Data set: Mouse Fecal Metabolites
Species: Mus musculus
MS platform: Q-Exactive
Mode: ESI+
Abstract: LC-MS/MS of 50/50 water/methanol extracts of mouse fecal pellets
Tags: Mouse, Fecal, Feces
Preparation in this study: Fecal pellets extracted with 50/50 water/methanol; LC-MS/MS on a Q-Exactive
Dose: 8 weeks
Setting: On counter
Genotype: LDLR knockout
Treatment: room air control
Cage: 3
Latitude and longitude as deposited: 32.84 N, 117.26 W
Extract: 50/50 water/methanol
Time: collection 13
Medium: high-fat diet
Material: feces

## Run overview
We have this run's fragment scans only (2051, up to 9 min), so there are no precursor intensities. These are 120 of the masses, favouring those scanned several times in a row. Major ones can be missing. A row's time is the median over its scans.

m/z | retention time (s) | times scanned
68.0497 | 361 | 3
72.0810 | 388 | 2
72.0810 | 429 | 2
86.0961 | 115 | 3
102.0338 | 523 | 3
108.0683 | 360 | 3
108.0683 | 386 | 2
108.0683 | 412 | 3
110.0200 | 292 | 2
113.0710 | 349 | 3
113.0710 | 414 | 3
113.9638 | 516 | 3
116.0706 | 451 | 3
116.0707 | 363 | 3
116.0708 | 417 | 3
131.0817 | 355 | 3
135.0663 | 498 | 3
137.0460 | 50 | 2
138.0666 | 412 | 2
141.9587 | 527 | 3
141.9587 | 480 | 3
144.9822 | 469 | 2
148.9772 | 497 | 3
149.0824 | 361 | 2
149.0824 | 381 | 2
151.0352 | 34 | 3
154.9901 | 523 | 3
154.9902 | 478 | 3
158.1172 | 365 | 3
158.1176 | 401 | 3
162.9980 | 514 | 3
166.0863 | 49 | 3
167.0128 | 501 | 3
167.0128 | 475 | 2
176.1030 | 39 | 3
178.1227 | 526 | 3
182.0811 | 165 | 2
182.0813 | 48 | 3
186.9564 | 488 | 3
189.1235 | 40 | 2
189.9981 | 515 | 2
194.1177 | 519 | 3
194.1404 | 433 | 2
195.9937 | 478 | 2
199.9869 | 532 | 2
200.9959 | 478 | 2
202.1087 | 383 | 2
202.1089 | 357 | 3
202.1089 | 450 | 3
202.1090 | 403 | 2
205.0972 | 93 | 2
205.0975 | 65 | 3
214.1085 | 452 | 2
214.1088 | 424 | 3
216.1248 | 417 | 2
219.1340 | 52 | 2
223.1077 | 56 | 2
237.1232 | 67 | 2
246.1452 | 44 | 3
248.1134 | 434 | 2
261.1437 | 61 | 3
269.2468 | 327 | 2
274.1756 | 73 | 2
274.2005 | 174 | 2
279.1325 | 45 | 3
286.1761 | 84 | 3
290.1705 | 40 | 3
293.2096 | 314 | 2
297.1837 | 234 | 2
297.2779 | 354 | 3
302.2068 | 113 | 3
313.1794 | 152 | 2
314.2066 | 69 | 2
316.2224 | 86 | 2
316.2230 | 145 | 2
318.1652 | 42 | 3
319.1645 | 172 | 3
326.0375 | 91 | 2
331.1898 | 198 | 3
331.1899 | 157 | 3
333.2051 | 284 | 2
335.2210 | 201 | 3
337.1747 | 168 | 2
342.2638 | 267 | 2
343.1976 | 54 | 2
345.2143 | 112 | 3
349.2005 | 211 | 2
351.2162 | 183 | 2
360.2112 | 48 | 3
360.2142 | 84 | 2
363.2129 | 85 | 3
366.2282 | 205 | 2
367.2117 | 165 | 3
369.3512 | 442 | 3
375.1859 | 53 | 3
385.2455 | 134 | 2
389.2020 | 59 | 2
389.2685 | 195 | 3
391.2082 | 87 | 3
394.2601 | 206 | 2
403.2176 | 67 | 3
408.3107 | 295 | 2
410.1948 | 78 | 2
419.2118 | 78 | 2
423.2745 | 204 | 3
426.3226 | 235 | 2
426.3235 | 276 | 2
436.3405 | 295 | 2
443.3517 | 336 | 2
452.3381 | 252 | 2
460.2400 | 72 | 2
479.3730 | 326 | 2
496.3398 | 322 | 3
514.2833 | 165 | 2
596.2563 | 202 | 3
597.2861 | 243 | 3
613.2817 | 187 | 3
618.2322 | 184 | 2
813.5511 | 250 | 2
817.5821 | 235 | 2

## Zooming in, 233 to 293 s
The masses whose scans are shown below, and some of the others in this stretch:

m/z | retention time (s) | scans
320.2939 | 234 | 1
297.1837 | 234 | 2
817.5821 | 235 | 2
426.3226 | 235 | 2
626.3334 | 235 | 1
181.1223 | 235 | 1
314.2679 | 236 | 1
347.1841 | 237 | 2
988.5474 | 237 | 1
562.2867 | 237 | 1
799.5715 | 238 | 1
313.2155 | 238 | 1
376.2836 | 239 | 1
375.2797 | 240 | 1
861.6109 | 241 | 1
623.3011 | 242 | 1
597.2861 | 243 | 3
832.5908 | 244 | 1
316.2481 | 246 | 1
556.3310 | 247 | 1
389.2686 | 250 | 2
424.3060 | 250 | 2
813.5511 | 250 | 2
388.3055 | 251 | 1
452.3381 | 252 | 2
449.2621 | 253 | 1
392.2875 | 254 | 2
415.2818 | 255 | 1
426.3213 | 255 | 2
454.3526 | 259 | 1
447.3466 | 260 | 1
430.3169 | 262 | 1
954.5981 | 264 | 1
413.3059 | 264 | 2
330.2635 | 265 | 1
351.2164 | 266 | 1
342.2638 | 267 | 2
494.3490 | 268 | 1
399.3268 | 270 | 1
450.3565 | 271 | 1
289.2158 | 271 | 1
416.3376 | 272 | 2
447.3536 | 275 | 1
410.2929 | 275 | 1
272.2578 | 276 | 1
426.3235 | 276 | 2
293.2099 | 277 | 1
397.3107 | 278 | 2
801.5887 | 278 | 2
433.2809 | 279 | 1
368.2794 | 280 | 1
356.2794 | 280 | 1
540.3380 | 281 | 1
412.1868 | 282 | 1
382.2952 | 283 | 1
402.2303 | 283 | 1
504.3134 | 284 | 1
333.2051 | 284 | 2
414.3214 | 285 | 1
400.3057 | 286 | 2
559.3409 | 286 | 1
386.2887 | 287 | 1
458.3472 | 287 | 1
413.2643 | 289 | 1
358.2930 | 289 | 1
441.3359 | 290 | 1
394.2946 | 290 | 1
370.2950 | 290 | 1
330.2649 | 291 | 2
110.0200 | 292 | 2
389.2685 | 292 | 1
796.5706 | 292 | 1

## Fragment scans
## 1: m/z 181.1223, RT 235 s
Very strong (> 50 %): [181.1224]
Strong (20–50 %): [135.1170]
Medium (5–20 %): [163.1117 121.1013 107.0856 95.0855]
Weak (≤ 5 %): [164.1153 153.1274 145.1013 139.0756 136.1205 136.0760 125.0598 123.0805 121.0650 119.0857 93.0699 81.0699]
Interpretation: [M+H]+, C11H16O2, C1CCC(C)(C)C2=CC(=O)OC12C, Dihydroactinidiolide [level 2] No standard was run, so an isomer is possible. Belongs to Organoheterocyclic compounds / Benzofurans.
Annotated peaks: m/z 181.1224 C11H17O2+ (precursor); m/z 163.1117 C11H15O+ loss of H2O; m/z 153.1274 C10H17O+ loss of CO; m/z 145.1013 C11H13+ loss of 2 H2O; m/z 139.0756 C8H11O2+ loss of C3H6; m/z 135.1170 C10H15+ loss of CH2O2; m/z 125.0598 C7H9O2+ loss of C4H8; m/z 123.0805 C8H11O+ loss of C3H6O; m/z 121.1013 C9H13+ loss of C2H4O2; m/z 121.0650 C8H9O+ loss of C3H8O; m/z 119.0857 C9H11+ loss of C2H6O2; m/z 107.0856 C8H11+ loss of C3H6O2; m/z 95.0855 C7H11+ loss of C4H6O2; m/z 93.0699 C7H9+ loss of C4H8O2; m/z 81.0699 C6H9+

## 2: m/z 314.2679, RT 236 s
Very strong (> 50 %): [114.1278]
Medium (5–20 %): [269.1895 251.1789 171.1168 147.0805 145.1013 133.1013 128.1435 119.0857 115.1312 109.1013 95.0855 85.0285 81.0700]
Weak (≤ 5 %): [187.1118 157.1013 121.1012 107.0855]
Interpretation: Tentative composition C18H36NO3+. Estimated probability 0.53.
Annotated peaks: m/z 171.1168 C13H15+; m/z 157.1013 C12H13+; m/z 147.0805 C10H11O+; m/z 145.1013 C11H13+; m/z 133.1013 C10H13+; m/z 128.1435 C8H18N+; m/z 121.1012 C9H13+; m/z 119.0857 C9H11+; m/z 114.1278 C7H16N+; m/z 109.1013 C8H13+; m/z 107.0855 C8H11+; m/z 95.0855 C7H11+; m/z 85.0285 C4H5O2+; m/z 81.0700 C6H9+

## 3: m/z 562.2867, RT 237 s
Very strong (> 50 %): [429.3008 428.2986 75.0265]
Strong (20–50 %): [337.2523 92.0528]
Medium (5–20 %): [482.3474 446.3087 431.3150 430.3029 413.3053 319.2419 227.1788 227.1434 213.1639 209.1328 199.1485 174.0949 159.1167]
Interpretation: Tentative composition C27H48NO7S2+. This scan alone may not settle the call. Estimated probability 0.72.
Candidates for C27H47NO7S2 [M+H]+, with the chance of each: CSCCNC(=O)CCC(C)C1CCC2C3C(O)CC4CC(OS(=O)(=O)O)CCC4(C)C3CC(O)C12C (in silico), p=0.08; CSCCNC(=O)CCC(C)C1CCC2C3C(OS(=O)(=O)O)CC4CC(O)CCC4(C)C3CC(O)C12C (in silico), p=0.03; other, p=0.89
Annotated peaks: m/z 482.3474 C27H48NO6+ loss of OS2; m/z 446.3087 C23H44NO7+; m/z 429.3008 C24H45O4S+; m/z 413.3053 C24H45O3S+; m/z 337.2523 C24H33O+; m/z 319.2419 C24H31+; m/z 227.1788 C17H23+; m/z 227.1434 C16H19O+; m/z 213.1639 C16H21+; m/z 209.1328 C16H17+; m/z 199.1485 C15H19+; m/z 174.0949 C8H16NOS+; m/z 159.1167 C12H15+; m/z 92.0528 C3H10NS+; m/z 75.0265 C3H7S+

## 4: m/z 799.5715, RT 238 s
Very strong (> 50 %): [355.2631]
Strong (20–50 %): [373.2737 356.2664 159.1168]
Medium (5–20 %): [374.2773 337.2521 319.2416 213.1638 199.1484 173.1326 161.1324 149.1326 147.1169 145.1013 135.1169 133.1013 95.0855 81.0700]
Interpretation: Small ions: 173.1326 C13H17+, 161.1324 C12H17+, 159.1168 C12H15+, 149.1326 C11H17+, 147.1169 C11H15+, 145.1013 C11H13+, 135.1169 C10H15+, 133.1013 C10H13+, 95.0855 C7H11+, 81.0700 C6H9+.

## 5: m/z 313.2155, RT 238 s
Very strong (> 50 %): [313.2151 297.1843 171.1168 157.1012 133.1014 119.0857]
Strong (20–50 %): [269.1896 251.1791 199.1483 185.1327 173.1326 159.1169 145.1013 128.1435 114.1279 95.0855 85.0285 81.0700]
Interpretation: Tentative composition C21H29O2+. Estimated probability 0.72.
Annotated peaks: m/z 313.2151 C21H29O2+ (precursor); m/z 297.1843 C20H25O2+ loss of CH4; m/z 269.1896 C19H25O+ loss of C2H4O; m/z 251.1791 C19H23+ loss of C2H6O2; m/z 199.1483 C15H19+; m/z 185.1327 C14H17+; m/z 173.1326 C13H17+; m/z 171.1168 C13H15+; m/z 159.1169 C12H15+; m/z 157.1012 C12H13+; m/z 145.1013 C11H13+; m/z 133.1014 C10H13+; m/z 119.0857 C9H11+; m/z 95.0855 C7H11+; m/z 85.0285 C4H5O2+; m/z 81.0700 C6H9+

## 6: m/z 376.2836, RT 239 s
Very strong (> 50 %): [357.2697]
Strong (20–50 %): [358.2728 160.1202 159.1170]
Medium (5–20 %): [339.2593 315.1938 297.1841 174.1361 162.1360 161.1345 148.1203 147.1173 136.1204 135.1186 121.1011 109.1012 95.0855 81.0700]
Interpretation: Tentative composition C23H38NO3+.

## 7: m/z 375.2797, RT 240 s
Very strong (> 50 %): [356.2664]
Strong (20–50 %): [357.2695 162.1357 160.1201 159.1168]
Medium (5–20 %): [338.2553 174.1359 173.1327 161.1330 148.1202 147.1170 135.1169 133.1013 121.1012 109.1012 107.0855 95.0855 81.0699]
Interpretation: Small ions: 173.1327 C13H17+, 161.1330 C12H17+, 159.1168 C12H15+, 147.1170 C11H15+, 135.1169 C10H15+, 133.1013 C10H13+, 121.1012 C9H13+, 109.1012 C8H13+, 107.0855 C8H11+, 95.0855 C7H11+, 81.0699 C6H9+.

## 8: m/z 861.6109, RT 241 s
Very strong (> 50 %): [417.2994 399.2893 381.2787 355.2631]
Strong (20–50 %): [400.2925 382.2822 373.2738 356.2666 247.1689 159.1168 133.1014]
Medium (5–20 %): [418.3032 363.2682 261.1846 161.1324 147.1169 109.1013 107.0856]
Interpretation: Small ions: 161.1324 C12H17+, 159.1168 C12H15+, 147.1169 C11H15+, 133.1014 C10H13+, 109.1013 C8H13+, 107.0856 C8H11+.

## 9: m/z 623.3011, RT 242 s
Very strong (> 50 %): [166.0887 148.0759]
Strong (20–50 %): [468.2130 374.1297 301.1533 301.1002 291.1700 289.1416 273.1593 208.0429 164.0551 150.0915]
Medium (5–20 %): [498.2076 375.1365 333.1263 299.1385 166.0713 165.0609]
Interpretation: Tentative composition C33H43N4O8+. Estimated probability 0.65.
Annotated peaks: m/z 498.2076 C25H30N4O7+•; m/z 468.2130 C25H30N3O6+; m/z 375.1365 C22H19N2O4+; m/z 333.1263 C25H17O+; m/z 301.1533 C17H21N2O3+; m/z 301.1002 C24H13+; m/z 299.1385 C17H19N2O3+; m/z 291.1700 C16H23N2O3+; m/z 273.1593 C16H21N2O2+; m/z 166.0713 C5H12NO5+; m/z 164.0551 C5H10NO5+; m/z 150.0915 C9H12NO+; m/z 148.0759 C9H10NO+

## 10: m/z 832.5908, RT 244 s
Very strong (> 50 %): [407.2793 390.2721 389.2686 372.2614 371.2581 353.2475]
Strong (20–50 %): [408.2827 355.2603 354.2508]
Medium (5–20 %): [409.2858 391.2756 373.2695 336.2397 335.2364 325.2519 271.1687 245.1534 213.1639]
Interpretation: No confident match or formula.

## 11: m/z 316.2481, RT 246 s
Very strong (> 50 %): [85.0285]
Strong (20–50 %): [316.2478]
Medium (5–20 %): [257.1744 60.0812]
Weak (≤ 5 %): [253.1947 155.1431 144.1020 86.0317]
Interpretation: [M+H]+ of CAR 10:0, C17H33NO4; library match, given at the level the spectrum supports. Branching and the place of the chain on the backbone are not determined. Compound class: acylcarnitine.
Annotated peaks: m/z 316.2478 C17H34NO4+ (precursor); m/z 257.1744 C14H25O4+ loss of C3H9N; m/z 155.1431 C10H19O+; m/z 144.1020 C7H14NO2+; m/z 85.0285 C4H5O2+; m/z 60.0812 C3H10N+

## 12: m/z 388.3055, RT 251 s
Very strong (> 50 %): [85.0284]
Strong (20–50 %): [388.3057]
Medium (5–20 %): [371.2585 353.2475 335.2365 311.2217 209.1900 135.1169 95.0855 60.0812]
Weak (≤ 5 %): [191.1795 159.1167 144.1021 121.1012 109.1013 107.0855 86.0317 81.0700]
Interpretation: Level 3: CAR 14:0;O | C21H41NO5 | [M+H]+.
Annotated peaks: m/z 388.3057 C21H42NO5+ (precursor); m/z 311.2217 C18H31O4+; m/z 209.1900 C14H25O+; m/z 191.1795 C14H23+; m/z 135.1169 C10H15+; m/z 121.1012 C9H13+; m/z 109.1013 C8H13+; m/z 107.0855 C8H11+; m/z 95.0855 C7H11+; m/z 85.0284 C4H5O2+; m/z 81.0700 C6H9+; m/z 60.0812 C3H10N+

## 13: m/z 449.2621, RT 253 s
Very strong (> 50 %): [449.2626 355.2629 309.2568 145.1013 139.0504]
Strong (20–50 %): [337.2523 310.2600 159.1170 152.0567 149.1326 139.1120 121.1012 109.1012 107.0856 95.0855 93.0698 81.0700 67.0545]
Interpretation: Small ions: 159.1170 C12H15+, 149.1326 C11H17+, 145.1013 C11H13+, 121.1012 C9H13+, 109.1012 C8H13+, 107.0856 C8H11+, 95.0855 C7H11+, 93.0698 C7H9+, 81.0700 C6H9+, 67.0545 C5H7+.

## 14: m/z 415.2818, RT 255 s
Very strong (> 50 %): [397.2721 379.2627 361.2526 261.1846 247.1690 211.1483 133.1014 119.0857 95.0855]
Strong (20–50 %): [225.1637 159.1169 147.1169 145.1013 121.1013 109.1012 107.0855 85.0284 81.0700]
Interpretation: Composition C26H39O4+; not identified further. Estimated probability 1.00.
Candidates for C26H38O4 [M+H]+, with the chance of each: CC=C1C(=O)C2C(CCC3(C)C(C(C)CCC(=O)O)CCC23)C2(C)CCC(=O)CC12, p=0.18; other, p=0.82
Annotated peaks: m/z 397.2721 C26H37O3+ loss of H2O; m/z 379.2627 C26H35O2+ loss of 2 H2O; m/z 361.2526 C26H33O+ loss of 3 H2O; m/z 261.1846 C17H25O2+; m/z 247.1690 C16H23O2+; m/z 225.1637 C17H21+; m/z 211.1483 C16H19+; m/z 159.1169 C12H15+; m/z 147.1169 C11H15+; m/z 145.1013 C11H13+; m/z 133.1014 C10H13+; m/z 121.1013 C9H13+; m/z 119.0857 C9H11+; m/z 109.1012 C8H13+; m/z 107.0855 C8H11+; m/z 95.0855 C7H11+; m/z 85.0284 C4H5O2+; m/z 81.0700 C6H9+

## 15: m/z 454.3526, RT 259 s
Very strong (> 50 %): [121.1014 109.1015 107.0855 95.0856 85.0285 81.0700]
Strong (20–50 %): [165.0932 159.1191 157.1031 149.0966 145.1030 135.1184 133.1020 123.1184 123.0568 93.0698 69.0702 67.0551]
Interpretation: acylcarnitine; CAR 19:2;O; C26H47NO5; [M+H]+. The places of the oxygens and of any double bond are not determined.
Annotated peaks: m/z 149.0966 C10H13O+; m/z 133.1020 C10H13+; m/z 121.1014 C9H13+; m/z 109.1015 C8H13+; m/z 107.0855 C8H11+; m/z 95.0856 C7H11+; m/z 93.0698 C7H9+; m/z 85.0285 C4H5O2+; m/z 81.0700 C6H9+; m/z 69.0702 C5H9+; m/z 67.0551 C5H7+

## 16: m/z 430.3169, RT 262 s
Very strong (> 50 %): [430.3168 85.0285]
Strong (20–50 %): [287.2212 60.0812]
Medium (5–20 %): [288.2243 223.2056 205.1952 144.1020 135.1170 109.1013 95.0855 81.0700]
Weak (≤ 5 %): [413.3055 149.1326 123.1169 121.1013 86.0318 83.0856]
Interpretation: acylcarnitine; CAR 16:1;O2; C23H43NO6; [M+H]+. The places of the oxygens and of any double bond are not determined.
Annotated peaks: m/z 430.3168 C23H44NO6+ (precursor); m/z 287.2212 C16H31O4+; m/z 223.2056 C15H27O+; m/z 205.1952 C15H25+; m/z 144.1020 C7H14NO2+; m/z 135.1170 C10H15+; m/z 121.1013 C9H13+; m/z 109.1013 C8H13+; m/z 95.0855 C7H11+; m/z 85.0285 C4H5O2+; m/z 81.0700 C6H9+; m/z 60.0812 C3H10N+

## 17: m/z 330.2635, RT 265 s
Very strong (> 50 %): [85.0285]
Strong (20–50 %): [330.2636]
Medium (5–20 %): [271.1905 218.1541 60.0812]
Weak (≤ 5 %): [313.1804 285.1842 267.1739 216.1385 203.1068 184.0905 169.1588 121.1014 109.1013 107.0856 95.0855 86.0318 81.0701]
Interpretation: [M+H]+ of CAR 11:0, C18H35NO4 (rule-based lipid annotation).
Annotated peaks: m/z 330.2636 C18H36NO4+ (precursor); m/z 271.1905 C15H27O4+ loss of C3H9N; m/z 95.0855 C7H11+; m/z 85.0285 C4H5O2+; m/z 60.0812 C3H10N+

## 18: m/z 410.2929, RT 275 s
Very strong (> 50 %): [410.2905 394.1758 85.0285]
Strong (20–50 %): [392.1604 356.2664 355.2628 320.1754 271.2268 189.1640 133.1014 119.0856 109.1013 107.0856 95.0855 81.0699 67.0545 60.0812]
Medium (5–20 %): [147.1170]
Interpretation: Tentative composition C23H40NO5+. This scan alone may not settle the call. Estimated probability 0.71.
Annotated peaks: m/z 410.2905 C23H40NO5+ (precursor); m/z 271.2268 C16H31O3+; m/z 189.1640 C14H21+; m/z 147.1170 C11H15+; m/z 133.1014 C10H13+; m/z 119.0856 C9H11+; m/z 109.1013 C8H13+; m/z 107.0856 C8H11+; m/z 95.0855 C7H11+; m/z 85.0285 C4H5O2+; m/z 81.0699 C6H9+; m/z 67.0545 C5H7+; m/z 60.0812 C3H10N+

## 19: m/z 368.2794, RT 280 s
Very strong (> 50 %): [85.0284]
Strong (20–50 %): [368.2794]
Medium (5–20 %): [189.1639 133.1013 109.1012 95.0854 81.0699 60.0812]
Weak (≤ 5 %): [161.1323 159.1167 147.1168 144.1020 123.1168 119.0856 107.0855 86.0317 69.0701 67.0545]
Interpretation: Lipid: CAR 14:2 (C21H37NO4, [M+H]+).
Annotated peaks: m/z 368.2794 C21H38NO4+ (precursor); m/z 189.1639 C14H21+; m/z 133.1013 C10H13+; m/z 109.1012 C8H13+; m/z 95.0854 C7H11+; m/z 85.0284 C4H5O2+; m/z 81.0699 C6H9+; m/z 60.0812 C3H10N+

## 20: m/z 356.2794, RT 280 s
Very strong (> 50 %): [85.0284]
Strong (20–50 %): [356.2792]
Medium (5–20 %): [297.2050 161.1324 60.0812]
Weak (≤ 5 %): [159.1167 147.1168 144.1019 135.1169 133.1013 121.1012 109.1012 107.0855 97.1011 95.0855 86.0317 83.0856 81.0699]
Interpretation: acylcarnitine; CAR 13:1; C20H37NO4; [M+H]+. The chain is known only by its carbons and double bonds.
Annotated peaks: m/z 356.2792 C20H38NO4+ (precursor); m/z 297.2050 C17H29O4+ loss of C3H9N; m/z 161.1324 C12H17+; m/z 159.1167 C12H15+; m/z 135.1169 C10H15+; m/z 95.0855 C7H11+; m/z 85.0284 C4H5O2+; m/z 81.0699 C6H9+; m/z 60.0812 C3H10N+

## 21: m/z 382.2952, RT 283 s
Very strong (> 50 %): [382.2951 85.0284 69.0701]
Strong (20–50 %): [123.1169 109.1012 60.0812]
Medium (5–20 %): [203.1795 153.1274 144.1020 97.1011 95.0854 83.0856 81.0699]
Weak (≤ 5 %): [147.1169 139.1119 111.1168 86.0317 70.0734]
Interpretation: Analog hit: CAR 18:2 | [M+H]+ | delta -42.0470 | -C3H6. (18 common, 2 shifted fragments) Likely C22H39NO4, observed as [M+H]+. Most simply C3H6 fewer (shorter chain), position undetermined. Treat the relationship as a lead only.
Annotated peaks: m/z 382.2951 C22H40NO4+ (precursor); m/z 203.1795 C15H23+; m/z 147.1169 C11H15+; m/z 144.1020 C7H14NO2+; m/z 123.1169 C9H15+; m/z 111.1168 C8H15+; m/z 109.1012 C8H13+; m/z 97.1011 C7H13+; m/z 95.0854 C7H11+; m/z 85.0284 C4H5O2+; m/z 83.0856 C6H11+; m/z 81.0699 C6H9+; m/z 69.0701 C5H9+; m/z 60.0812 C3H10N+

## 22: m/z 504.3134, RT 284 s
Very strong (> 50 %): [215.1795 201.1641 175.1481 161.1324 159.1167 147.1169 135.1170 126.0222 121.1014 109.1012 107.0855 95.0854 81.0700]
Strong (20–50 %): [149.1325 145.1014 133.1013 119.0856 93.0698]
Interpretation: Composition C29H46NO4S+; not identified further. Another ion of the same compound would help confirm this. Estimated probability 0.91.
Annotated peaks: m/z 215.1795 C16H23+; m/z 201.1641 C15H21+; m/z 175.1481 C13H19+; m/z 161.1324 C12H17+; m/z 159.1167 C12H15+; m/z 149.1325 C11H17+; m/z 147.1169 C11H15+; m/z 145.1014 C11H13+; m/z 135.1170 C10H15+; m/z 133.1013 C10H13+; m/z 126.0222 C2H8NO3S+; m/z 121.1014 C9H13+; m/z 119.0856 C9H11+; m/z 109.1012 C8H13+; m/z 107.0855 C8H11+; m/z 95.0854 C7H11+; m/z 93.0698 C7H9+; m/z 81.0700 C6H9+

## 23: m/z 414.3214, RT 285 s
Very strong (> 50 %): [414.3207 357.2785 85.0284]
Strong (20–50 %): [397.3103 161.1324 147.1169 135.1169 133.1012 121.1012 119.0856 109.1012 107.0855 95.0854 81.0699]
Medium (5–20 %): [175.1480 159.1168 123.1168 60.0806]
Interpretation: Lipid: CAR 16:1;O (C23H43NO5, [M+H]+).
Annotated peaks: m/z 414.3207 C23H44NO5+ (precursor); m/z 175.1480 C13H19+; m/z 161.1324 C12H17+; m/z 159.1168 C12H15+; m/z 147.1169 C11H15+; m/z 135.1169 C10H15+; m/z 133.1012 C10H13+; m/z 123.1168 C9H15+; m/z 121.1012 C9H13+; m/z 119.0856 C9H11+; m/z 109.1012 C8H13+; m/z 107.0855 C8H11+; m/z 95.0854 C7H11+; m/z 85.0284 C4H5O2+; m/z 81.0699 C6H9+; m/z 60.0806 C3H10N+

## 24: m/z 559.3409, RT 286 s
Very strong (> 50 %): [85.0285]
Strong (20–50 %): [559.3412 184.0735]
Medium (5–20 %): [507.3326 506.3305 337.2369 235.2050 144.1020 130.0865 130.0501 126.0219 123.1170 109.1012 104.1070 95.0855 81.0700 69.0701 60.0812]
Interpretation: Small ions: 130.0501 C5H8NO3+, 123.1170 C9H15+, 109.1012 C8H13+, 104.1070 C5H14NO+, 95.0855 C7H11+, 85.0285 C4H5O2+, 81.0700 C6H9+, 69.0701 C5H9+, 60.0812 C3H10N+.

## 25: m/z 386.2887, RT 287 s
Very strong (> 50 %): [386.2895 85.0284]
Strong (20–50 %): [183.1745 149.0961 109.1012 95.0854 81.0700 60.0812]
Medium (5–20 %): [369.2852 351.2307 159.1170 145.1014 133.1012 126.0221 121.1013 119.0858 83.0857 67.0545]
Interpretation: Lipid: CAR 14:1;O (C21H39NO5, [M+H]+). Only the carbons, unsaturation and extra oxygens of the chain are known.
Annotated peaks: m/z 386.2895 C21H40NO5+ (precursor); m/z 183.1745 C12H23O+; m/z 159.1170 C12H15+; m/z 149.0961 C10H13O+; m/z 145.1014 C11H13+; m/z 133.1012 C10H13+; m/z 121.1013 C9H13+; m/z 119.0858 C9H11+; m/z 109.1012 C8H13+; m/z 95.0854 C7H11+; m/z 85.0284 C4H5O2+; m/z 83.0857 C6H11+; m/z 81.0700 C6H9+; m/z 67.0545 C5H7+; m/z 60.0812 C3H10N+

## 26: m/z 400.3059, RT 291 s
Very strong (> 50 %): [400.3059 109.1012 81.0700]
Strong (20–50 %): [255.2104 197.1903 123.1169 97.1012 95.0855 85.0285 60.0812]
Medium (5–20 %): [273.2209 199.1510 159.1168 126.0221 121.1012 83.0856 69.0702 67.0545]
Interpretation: acylcarnitine; CAR 15:1;O; C22H41NO5; [M+H]+. Only the carbons, unsaturation and extra oxygens of the chain are known.
Annotated peaks: m/z 400.3059 C22H42NO5+ (precursor); m/z 273.2209 C19H29O+; m/z 255.2104 C19H27+; m/z 197.1903 C13H25O+; m/z 159.1168 C12H15+; m/z 123.1169 C9H15+; m/z 121.1012 C9H13+; m/z 109.1012 C8H13+; m/z 97.1012 C7H13+; m/z 95.0855 C7H11+; m/z 85.0285 C4H5O2+; m/z 83.0856 C6H11+; m/z 81.0700 C6H9+; m/z 69.0702 C5H9+; m/z 67.0545 C5H7+; m/z 60.0812 C3H10N+

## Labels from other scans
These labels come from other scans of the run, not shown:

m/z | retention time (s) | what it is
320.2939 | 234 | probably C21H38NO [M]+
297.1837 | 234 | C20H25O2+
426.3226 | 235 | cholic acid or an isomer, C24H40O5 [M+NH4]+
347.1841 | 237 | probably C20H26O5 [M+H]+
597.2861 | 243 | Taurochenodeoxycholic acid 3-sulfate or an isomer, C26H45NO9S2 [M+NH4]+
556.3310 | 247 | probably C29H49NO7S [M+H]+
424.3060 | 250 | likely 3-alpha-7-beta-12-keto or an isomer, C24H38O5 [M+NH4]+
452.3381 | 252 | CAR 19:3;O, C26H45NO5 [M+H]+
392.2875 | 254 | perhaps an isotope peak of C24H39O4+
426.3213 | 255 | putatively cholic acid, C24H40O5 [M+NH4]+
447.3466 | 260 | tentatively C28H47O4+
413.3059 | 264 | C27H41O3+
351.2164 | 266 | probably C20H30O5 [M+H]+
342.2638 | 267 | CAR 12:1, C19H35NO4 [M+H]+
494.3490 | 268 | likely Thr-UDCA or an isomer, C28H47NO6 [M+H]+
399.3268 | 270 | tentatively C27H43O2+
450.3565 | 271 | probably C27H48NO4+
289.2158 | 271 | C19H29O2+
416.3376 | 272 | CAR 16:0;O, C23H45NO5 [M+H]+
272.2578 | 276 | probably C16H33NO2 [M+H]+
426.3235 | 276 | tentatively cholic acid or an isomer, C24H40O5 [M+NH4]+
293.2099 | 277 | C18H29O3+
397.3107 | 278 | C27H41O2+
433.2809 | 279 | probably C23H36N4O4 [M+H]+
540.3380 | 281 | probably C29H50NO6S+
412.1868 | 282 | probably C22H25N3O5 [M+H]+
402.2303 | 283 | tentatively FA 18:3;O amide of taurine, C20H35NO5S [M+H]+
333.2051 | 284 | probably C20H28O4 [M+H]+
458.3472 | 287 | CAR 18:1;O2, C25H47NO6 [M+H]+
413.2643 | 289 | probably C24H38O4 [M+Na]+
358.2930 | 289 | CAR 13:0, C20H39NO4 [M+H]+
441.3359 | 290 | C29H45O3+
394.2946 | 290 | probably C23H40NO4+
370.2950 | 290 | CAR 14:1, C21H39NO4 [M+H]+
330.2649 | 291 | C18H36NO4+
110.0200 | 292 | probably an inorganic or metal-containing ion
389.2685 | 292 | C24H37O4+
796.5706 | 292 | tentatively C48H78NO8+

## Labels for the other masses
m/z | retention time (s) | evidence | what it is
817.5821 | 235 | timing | probably [2M+H]+ of the molecule that gives 426.3226 (cholic acid or an isomer)
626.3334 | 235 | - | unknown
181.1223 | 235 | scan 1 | putatively Dihydroactinidiolide, C11H16O2 [M+H]+
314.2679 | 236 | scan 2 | tentatively C18H36NO3+
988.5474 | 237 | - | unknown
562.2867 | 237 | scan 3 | tentatively C27H48NO7S2+
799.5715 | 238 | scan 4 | unknown
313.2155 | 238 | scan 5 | tentatively C21H29O2+
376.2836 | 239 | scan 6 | tentatively C23H38NO3+
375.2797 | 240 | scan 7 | unknown
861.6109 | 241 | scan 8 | unknown
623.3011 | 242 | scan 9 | tentatively C33H43N4O8+
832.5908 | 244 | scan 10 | unknown
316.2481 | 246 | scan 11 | putatively CAR 10:0, C17H33NO4 [M+H]+
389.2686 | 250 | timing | probably [M+H-H2O]+ of the molecule that gives 424.3060 (likely 3-alpha-7-beta-12-keto or an isomer)
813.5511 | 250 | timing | probably [2M+H]+ of the molecule that gives 424.3060 (likely 3-alpha-7-beta-12-keto or an isomer)
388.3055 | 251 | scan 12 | CAR 14:0;O, C21H41NO5 [M+H]+
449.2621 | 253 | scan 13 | unknown
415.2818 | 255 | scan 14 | C26H39O4+
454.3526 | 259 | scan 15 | CAR 19:2;O, C26H47NO5 [M+H]+
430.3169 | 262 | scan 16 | CAR 16:1;O2, C23H43NO6 [M+H]+
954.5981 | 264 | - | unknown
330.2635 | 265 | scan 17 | CAR 11:0, C18H35NO4 [M+H]+
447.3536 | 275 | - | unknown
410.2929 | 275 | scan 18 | tentatively C23H40NO5+
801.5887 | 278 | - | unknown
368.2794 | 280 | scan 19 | CAR 14:2, C21H37NO4 [M+H]+
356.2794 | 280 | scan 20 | CAR 13:1, C20H37NO4 [M+H]+
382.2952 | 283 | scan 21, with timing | probably [M+H-H2O]+ of the molecule that gives 400.3057 (CAR 15:1;O)
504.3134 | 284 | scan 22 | probably C29H46NO4S+
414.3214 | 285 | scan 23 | CAR 16:1;O, C23H43NO5 [M+H]+
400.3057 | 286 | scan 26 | CAR 15:1;O, C22H41NO5 [M+H]+
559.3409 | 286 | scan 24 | unknown
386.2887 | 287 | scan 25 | CAR 14:1;O, C21H39NO5 [M+H]+

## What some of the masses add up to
- At 235 s, 2 masses probably come from one molecule, cholic acid or an isomer (C24H40O5): 426.3226 [M+NH4]+ and 817.5821 [2M+H]+.
- At 250 s, 3 masses probably come from one molecule, likely 3-alpha-7-beta-12-keto or an isomer (C24H38O5): 424.3060 [M+NH4]+, 389.2686 [M+H-H2O]+ and 813.5511 [2M+H]+.
- At 286 s, 2 masses probably come from one molecule, CAR 15:1;O (C22H41NO5): 400.3057 [M+H]+ and 382.2952 [M+H-H2O]+.